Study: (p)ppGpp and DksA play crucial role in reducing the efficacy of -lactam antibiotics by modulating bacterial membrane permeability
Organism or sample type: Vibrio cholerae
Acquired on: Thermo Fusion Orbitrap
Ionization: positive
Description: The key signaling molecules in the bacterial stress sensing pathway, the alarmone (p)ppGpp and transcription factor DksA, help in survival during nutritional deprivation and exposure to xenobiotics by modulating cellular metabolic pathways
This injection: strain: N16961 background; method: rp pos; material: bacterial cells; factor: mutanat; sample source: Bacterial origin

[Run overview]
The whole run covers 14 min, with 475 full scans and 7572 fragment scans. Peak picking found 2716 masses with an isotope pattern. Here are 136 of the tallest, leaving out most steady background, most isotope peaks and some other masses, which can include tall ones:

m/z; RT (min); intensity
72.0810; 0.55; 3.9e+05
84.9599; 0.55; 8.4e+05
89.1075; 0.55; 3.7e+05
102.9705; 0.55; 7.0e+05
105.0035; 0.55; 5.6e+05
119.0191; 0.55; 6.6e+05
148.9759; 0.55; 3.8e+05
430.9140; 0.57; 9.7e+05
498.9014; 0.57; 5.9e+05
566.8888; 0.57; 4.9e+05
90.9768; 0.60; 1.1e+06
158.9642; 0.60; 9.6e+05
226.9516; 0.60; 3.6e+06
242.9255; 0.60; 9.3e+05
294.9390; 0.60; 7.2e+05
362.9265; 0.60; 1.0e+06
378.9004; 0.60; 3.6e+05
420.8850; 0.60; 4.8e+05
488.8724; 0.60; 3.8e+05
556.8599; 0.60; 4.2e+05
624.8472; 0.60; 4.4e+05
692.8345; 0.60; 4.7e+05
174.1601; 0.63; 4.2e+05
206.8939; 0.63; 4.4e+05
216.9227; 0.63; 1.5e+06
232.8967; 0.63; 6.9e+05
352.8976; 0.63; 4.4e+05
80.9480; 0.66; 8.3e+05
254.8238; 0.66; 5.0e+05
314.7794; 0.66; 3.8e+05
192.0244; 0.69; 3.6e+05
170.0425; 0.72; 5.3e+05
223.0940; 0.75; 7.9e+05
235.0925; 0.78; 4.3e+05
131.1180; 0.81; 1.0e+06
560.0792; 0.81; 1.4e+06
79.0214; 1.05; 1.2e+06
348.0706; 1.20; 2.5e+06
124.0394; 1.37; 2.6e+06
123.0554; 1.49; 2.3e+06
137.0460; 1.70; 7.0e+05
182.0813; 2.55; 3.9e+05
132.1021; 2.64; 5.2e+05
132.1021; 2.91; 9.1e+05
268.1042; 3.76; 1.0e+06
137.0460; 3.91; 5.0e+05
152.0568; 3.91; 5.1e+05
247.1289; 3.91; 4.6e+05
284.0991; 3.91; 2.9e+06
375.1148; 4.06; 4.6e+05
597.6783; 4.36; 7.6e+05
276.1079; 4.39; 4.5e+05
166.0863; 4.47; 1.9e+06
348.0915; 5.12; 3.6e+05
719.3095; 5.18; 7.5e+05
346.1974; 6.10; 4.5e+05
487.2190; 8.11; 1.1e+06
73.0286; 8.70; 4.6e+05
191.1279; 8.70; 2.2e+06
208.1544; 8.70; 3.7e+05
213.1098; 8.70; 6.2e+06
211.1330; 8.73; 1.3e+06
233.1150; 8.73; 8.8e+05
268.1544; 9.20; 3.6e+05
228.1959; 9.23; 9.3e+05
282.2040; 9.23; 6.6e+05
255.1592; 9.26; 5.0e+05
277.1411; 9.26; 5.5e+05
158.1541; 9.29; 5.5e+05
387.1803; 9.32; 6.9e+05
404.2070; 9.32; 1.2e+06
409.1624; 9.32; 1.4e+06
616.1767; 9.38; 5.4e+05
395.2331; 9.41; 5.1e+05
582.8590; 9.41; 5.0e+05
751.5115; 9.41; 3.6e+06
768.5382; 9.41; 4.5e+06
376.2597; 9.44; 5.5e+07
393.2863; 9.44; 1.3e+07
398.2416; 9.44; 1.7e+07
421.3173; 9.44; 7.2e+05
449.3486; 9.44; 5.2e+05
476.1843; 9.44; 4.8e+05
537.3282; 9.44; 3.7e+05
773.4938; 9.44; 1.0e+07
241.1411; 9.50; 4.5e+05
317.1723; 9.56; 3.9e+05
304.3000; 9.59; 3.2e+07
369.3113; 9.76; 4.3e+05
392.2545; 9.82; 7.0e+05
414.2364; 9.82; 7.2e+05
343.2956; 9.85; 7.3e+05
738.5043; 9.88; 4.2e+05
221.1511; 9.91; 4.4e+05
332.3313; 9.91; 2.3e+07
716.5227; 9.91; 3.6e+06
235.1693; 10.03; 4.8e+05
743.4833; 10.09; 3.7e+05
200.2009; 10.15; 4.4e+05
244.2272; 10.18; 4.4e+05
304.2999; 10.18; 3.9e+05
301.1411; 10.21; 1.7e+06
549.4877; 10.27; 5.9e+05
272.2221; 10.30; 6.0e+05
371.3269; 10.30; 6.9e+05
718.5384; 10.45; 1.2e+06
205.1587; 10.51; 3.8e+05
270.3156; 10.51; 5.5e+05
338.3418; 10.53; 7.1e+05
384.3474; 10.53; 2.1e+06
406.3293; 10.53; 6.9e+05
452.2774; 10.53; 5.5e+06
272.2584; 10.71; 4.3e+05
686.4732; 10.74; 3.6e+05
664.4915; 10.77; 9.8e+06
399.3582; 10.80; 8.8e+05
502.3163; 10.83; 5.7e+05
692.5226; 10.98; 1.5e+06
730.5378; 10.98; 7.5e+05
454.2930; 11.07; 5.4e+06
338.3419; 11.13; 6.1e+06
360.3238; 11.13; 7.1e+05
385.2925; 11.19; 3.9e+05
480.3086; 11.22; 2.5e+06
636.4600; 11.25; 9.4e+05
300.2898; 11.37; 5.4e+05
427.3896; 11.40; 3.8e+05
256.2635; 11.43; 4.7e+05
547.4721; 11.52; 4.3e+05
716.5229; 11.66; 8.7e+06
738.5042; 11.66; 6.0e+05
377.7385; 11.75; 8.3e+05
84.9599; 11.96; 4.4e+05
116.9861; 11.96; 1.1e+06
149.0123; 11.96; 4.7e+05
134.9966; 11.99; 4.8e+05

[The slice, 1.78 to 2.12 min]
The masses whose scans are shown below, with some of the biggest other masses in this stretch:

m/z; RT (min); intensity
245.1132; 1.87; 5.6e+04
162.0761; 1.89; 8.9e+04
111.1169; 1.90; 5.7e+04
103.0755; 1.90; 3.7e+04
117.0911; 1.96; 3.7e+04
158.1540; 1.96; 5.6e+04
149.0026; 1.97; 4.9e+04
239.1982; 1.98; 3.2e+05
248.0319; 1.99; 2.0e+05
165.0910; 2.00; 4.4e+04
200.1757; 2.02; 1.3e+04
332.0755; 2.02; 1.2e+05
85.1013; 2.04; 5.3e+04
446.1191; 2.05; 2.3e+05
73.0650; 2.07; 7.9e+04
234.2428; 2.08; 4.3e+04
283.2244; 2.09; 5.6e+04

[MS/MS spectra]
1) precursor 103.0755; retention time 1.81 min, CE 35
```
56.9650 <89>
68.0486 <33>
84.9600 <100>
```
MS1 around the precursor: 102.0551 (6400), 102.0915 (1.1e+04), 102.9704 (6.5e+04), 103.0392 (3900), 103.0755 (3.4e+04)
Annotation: Tentative composition C5H11O2+. A better scan would help confirm this. Some main peaks are unassigned, so the spectrum may be mixed. The spectrum may be mixed.

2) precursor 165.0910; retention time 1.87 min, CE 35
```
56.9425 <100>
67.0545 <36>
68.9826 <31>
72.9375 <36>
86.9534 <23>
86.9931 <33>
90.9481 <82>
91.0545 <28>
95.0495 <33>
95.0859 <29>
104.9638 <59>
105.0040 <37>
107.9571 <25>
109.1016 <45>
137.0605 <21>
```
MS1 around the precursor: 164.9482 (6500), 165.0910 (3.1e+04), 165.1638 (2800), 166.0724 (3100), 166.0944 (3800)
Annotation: Tentative composition C10H13O2+. Some main peaks are unassigned, so the spectrum may be mixed.

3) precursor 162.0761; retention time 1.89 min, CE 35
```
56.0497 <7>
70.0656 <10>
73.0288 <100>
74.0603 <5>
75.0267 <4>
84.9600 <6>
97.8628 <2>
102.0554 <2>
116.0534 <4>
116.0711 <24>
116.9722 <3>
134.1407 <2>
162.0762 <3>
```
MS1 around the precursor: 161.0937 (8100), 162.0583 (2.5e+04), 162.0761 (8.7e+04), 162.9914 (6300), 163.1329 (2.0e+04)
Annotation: Composition C6H12NO4+; not identified further.
Fragment ions:
56.0497: C3H6N+ loss of C3H6O4
70.0656: C4H8N+ loss of C2H4O4
73.0288: C3H5O2+ loss of C3H7NO2
74.0603: C3H8NO+ loss of C3H4O3
116.0711: C5H10NO2+ loss of CH2O2
162.0762: precursor

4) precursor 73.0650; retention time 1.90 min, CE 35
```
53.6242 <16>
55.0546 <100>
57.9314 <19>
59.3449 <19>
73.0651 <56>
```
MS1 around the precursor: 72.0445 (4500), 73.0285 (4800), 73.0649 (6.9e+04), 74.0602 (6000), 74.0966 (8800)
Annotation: Composition C4H9O+; not identified further. A better scan would help confirm this.
Structure candidates for C4H8O [M+H]+, most likely first:
2-methylpropanal, CC(C)C=O, p=32%
Butanone, CCC(C)=O, p=12%
Butanal, CCCC=O, p=9%
something else, p=47%
Fragment ions:
55.0546: C4H7+ loss of H2O
73.0651: precursor

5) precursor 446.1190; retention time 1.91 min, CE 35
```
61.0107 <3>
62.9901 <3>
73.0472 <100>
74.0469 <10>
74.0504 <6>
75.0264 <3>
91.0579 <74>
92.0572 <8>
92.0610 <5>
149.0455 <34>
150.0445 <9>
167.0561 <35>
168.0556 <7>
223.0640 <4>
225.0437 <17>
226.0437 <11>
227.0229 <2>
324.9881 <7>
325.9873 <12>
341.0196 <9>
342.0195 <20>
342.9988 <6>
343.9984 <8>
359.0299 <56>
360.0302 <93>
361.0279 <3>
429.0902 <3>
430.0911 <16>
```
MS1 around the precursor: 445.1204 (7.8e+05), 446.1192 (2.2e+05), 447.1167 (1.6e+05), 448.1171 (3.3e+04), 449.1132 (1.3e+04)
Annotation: Likely siloxane background ion.

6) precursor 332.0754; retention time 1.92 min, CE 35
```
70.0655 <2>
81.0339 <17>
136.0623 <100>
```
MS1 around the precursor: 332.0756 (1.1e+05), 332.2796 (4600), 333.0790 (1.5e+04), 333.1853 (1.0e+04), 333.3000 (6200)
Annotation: [M+H]+ of C10H14N5O6P, probably Deoxyadenosine monophosphate, Nc1ncnc2c1ncn2C1CC(O)C(COP(=O)(O)O)O1.
Structure candidates for C10H14N5O6P [M+H]+, most likely first:
Deoxyadenosine monophosphate, Nc1ncnc2c1ncn2C1CC(O)C(COP(=O)(O)O)O1, p=74%
Nc1ncc2ncn(C3CC(O)C(COP(=O)(O)O)O3)c2n1, p=3%
something else, p=23%
Fragment ions:
81.0339: C5H5O+
136.0623: C5H6N5+ protonated adenine

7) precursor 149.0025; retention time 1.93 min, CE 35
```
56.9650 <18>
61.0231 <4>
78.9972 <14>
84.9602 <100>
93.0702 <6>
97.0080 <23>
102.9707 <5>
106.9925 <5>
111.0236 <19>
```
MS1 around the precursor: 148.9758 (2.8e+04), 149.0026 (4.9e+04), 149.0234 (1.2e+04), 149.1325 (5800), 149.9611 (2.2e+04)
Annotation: Reads as calcium adduct ion (CaC5H5N2O+). The spectrum may be mixed.

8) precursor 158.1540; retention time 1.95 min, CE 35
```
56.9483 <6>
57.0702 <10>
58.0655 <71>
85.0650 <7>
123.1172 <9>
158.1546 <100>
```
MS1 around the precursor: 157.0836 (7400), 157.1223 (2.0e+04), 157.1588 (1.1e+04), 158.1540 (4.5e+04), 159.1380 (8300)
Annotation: Tentatively 2,2,6,6-Tetramethyl-4-piperidinol, CC1(C)CC(O)CC(C)(C)N1 (C9H19NO, [M+H]+).
Structure candidates for C9H19NO [M+H]+, most likely first:
2,2,6,6-Tetramethyl-4-piperidinol, CC1(C)CC(O)CC(C)(C)N1, p=55%
1,2,2,6-tetramethylpiperidin-4-ol, CC1CC(O)CC(C)(C)N1C (in silico), p=3%
something else, p=42%
Fragment ions:
57.0702: C4H9+ loss of C5H11NO
58.0655: C3H8N+ loss of C6H12O
85.0650: C5H9O+ loss of C4H11N
123.1172: C9H15+ loss of H2O + NH3
158.1546: precursor

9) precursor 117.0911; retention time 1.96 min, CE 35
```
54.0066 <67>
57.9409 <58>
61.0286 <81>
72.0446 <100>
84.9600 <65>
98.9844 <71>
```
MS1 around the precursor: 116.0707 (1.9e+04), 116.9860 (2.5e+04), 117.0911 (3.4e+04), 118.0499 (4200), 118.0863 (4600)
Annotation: C6H13O2+; most likely C6H12O2 as [M+H]+. No structure assigned. Some main peaks are unassigned, so the spectrum may be mixed. The spectrum may be mixed.

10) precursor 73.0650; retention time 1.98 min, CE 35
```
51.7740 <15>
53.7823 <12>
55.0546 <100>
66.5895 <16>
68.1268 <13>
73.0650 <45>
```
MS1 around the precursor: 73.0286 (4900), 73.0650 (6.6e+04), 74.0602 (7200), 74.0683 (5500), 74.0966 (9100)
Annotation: C4H9O+; most likely C4H8O as [M+H]+. No structure assigned. A better scan would help confirm this.
Structure candidates for C4H8O [M+H]+, most likely first:
2-methylpropanal, CC(C)C=O, p=21%
3-Buten-1-ol, C=CCCO, p=15%
Cyclobutanol, OC1CCC1, p=9%
Butanone, CCC(C)=O, p=9%
something else, p=46%
Fragment ions:
55.0546: C4H7+ loss of H2O
73.0650: precursor

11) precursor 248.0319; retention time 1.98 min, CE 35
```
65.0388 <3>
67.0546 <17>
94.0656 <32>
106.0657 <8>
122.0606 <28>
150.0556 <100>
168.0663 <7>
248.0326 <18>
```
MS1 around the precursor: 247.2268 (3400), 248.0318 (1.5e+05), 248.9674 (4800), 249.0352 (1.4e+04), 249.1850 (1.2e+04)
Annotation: Neutral formula C8H10NO6P ([M+H]+); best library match Pyridoxal 5'-phosphate, SMILES Oc1c(C)ncc(COP(=O)(O)O)c1C=O. Class: Pyridines and derivatives.
Fragment ions:
65.0388: C5H5+ loss of C3H6NO6P
67.0546: C5H7+ loss of C3H4NO6P
94.0656: C6H8N+ loss of C2H3O6P
106.0657: C7H8N+ loss of CH3O6P
122.0606: C7H8NO+ loss of CH3O5P
150.0556: C8H8NO2+ from *Cc1cnc(C)c(O)c1C=O
168.0663: C8H10NO3+ from *OCc1cnc(C)c(O)c1C=O
248.0326: precursor

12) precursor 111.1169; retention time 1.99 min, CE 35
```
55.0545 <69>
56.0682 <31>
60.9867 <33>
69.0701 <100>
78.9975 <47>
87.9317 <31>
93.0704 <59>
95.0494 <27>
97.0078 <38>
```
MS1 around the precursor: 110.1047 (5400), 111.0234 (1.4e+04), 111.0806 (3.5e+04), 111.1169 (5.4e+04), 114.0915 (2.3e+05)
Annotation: Composition C8H15+; not identified further. The spectrum may be mixed.

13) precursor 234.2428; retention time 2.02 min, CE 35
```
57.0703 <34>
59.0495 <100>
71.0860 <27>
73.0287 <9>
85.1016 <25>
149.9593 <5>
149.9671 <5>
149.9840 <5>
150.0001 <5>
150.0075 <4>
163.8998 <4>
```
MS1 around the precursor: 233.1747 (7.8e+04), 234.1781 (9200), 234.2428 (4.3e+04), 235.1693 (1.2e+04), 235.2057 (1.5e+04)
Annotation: C13H32NO2+; most likely C13H28O2 as [M+NH4]+. No structure assigned. Likely class: Organooxygen compounds.
Fragment ions:
57.0703: C4H9+
59.0495: C3H7O+
71.0860: C5H11+
85.1016: C6H13+

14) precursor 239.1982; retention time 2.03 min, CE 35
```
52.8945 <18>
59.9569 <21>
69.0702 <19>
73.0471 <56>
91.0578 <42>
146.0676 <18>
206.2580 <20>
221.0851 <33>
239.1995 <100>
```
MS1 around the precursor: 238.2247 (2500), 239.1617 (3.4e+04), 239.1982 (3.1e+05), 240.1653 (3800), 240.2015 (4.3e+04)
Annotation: Likely siloxane background ion. A better scan would help confirm this.

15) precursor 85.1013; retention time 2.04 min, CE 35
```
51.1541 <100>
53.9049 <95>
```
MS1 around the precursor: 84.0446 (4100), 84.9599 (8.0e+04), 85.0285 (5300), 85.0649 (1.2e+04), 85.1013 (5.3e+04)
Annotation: Tentative composition C6H13+. A better scan would help confirm this. Some main peaks are unassigned, so the spectrum may be mixed. The spectrum may be mixed.

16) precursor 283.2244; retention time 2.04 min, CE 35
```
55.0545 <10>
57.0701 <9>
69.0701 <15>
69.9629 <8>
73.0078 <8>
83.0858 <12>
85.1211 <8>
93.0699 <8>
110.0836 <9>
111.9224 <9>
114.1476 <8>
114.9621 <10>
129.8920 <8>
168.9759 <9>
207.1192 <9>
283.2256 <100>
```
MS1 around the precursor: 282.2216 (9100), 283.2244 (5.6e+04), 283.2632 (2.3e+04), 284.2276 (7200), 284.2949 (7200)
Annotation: Composition C15H32NaO3+; not identified further. This ion alone may not settle the call.

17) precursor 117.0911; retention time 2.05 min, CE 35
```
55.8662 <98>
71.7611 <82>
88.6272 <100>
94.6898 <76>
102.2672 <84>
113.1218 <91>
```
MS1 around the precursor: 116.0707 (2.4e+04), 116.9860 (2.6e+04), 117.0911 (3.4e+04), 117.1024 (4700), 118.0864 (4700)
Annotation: Composition C6H13O2+; not identified further. A better scan would help confirm this. Some main peaks are unassigned, so the spectrum may be mixed.

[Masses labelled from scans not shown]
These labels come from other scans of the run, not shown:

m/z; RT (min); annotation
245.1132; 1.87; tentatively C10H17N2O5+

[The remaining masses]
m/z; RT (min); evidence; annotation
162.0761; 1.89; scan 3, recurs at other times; C6H12NO4+ (perhaps background, or a peak's tail)
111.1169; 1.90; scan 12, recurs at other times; probably C8H15+ (the spectrum may be mixed) (perhaps background, or a peak's tail)
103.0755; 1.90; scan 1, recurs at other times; tentatively C5H11O2+ (the spectrum may be mixed) (perhaps background, or a peak's tail)
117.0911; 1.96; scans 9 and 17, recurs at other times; probably C6H12O2 [M+H]+ (the spectrum may be mixed) (perhaps background, or a peak's tail)
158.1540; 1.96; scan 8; tentatively 2,2,6,6-Tetramethyl-4-piperidinol, C9H19NO [M+H]+, usually a lab contaminant
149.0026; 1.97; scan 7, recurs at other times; probably a calcium adduct ion (perhaps background, or a peak's tail)
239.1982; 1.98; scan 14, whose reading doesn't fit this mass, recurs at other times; not assigned (perhaps background, or a peak's tail)
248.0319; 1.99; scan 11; putatively Pyridoxal 5'-phosphate, C8H10NO6P [M+H]+
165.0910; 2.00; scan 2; tentatively C10H13O2+ (the spectrum may be mixed)
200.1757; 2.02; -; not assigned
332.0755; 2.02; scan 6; likely Deoxyadenosine monophosphate, C10H14N5O6P [M+H]+
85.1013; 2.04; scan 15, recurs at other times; tentatively C6H13+ (the spectrum may be mixed) (perhaps background, or a peak's tail)
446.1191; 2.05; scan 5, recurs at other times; probably a siloxane background ion (perhaps background, or a peak's tail)
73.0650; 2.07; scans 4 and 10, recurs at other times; probably C4H8O [M+H]+ (perhaps background, or a peak's tail)
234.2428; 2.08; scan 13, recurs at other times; probably C13H28O2 [M+NH4]+ (perhaps background, or a peak's tail)
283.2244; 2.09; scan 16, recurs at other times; probably C15H32NaO3+ (perhaps background, or a peak's tail)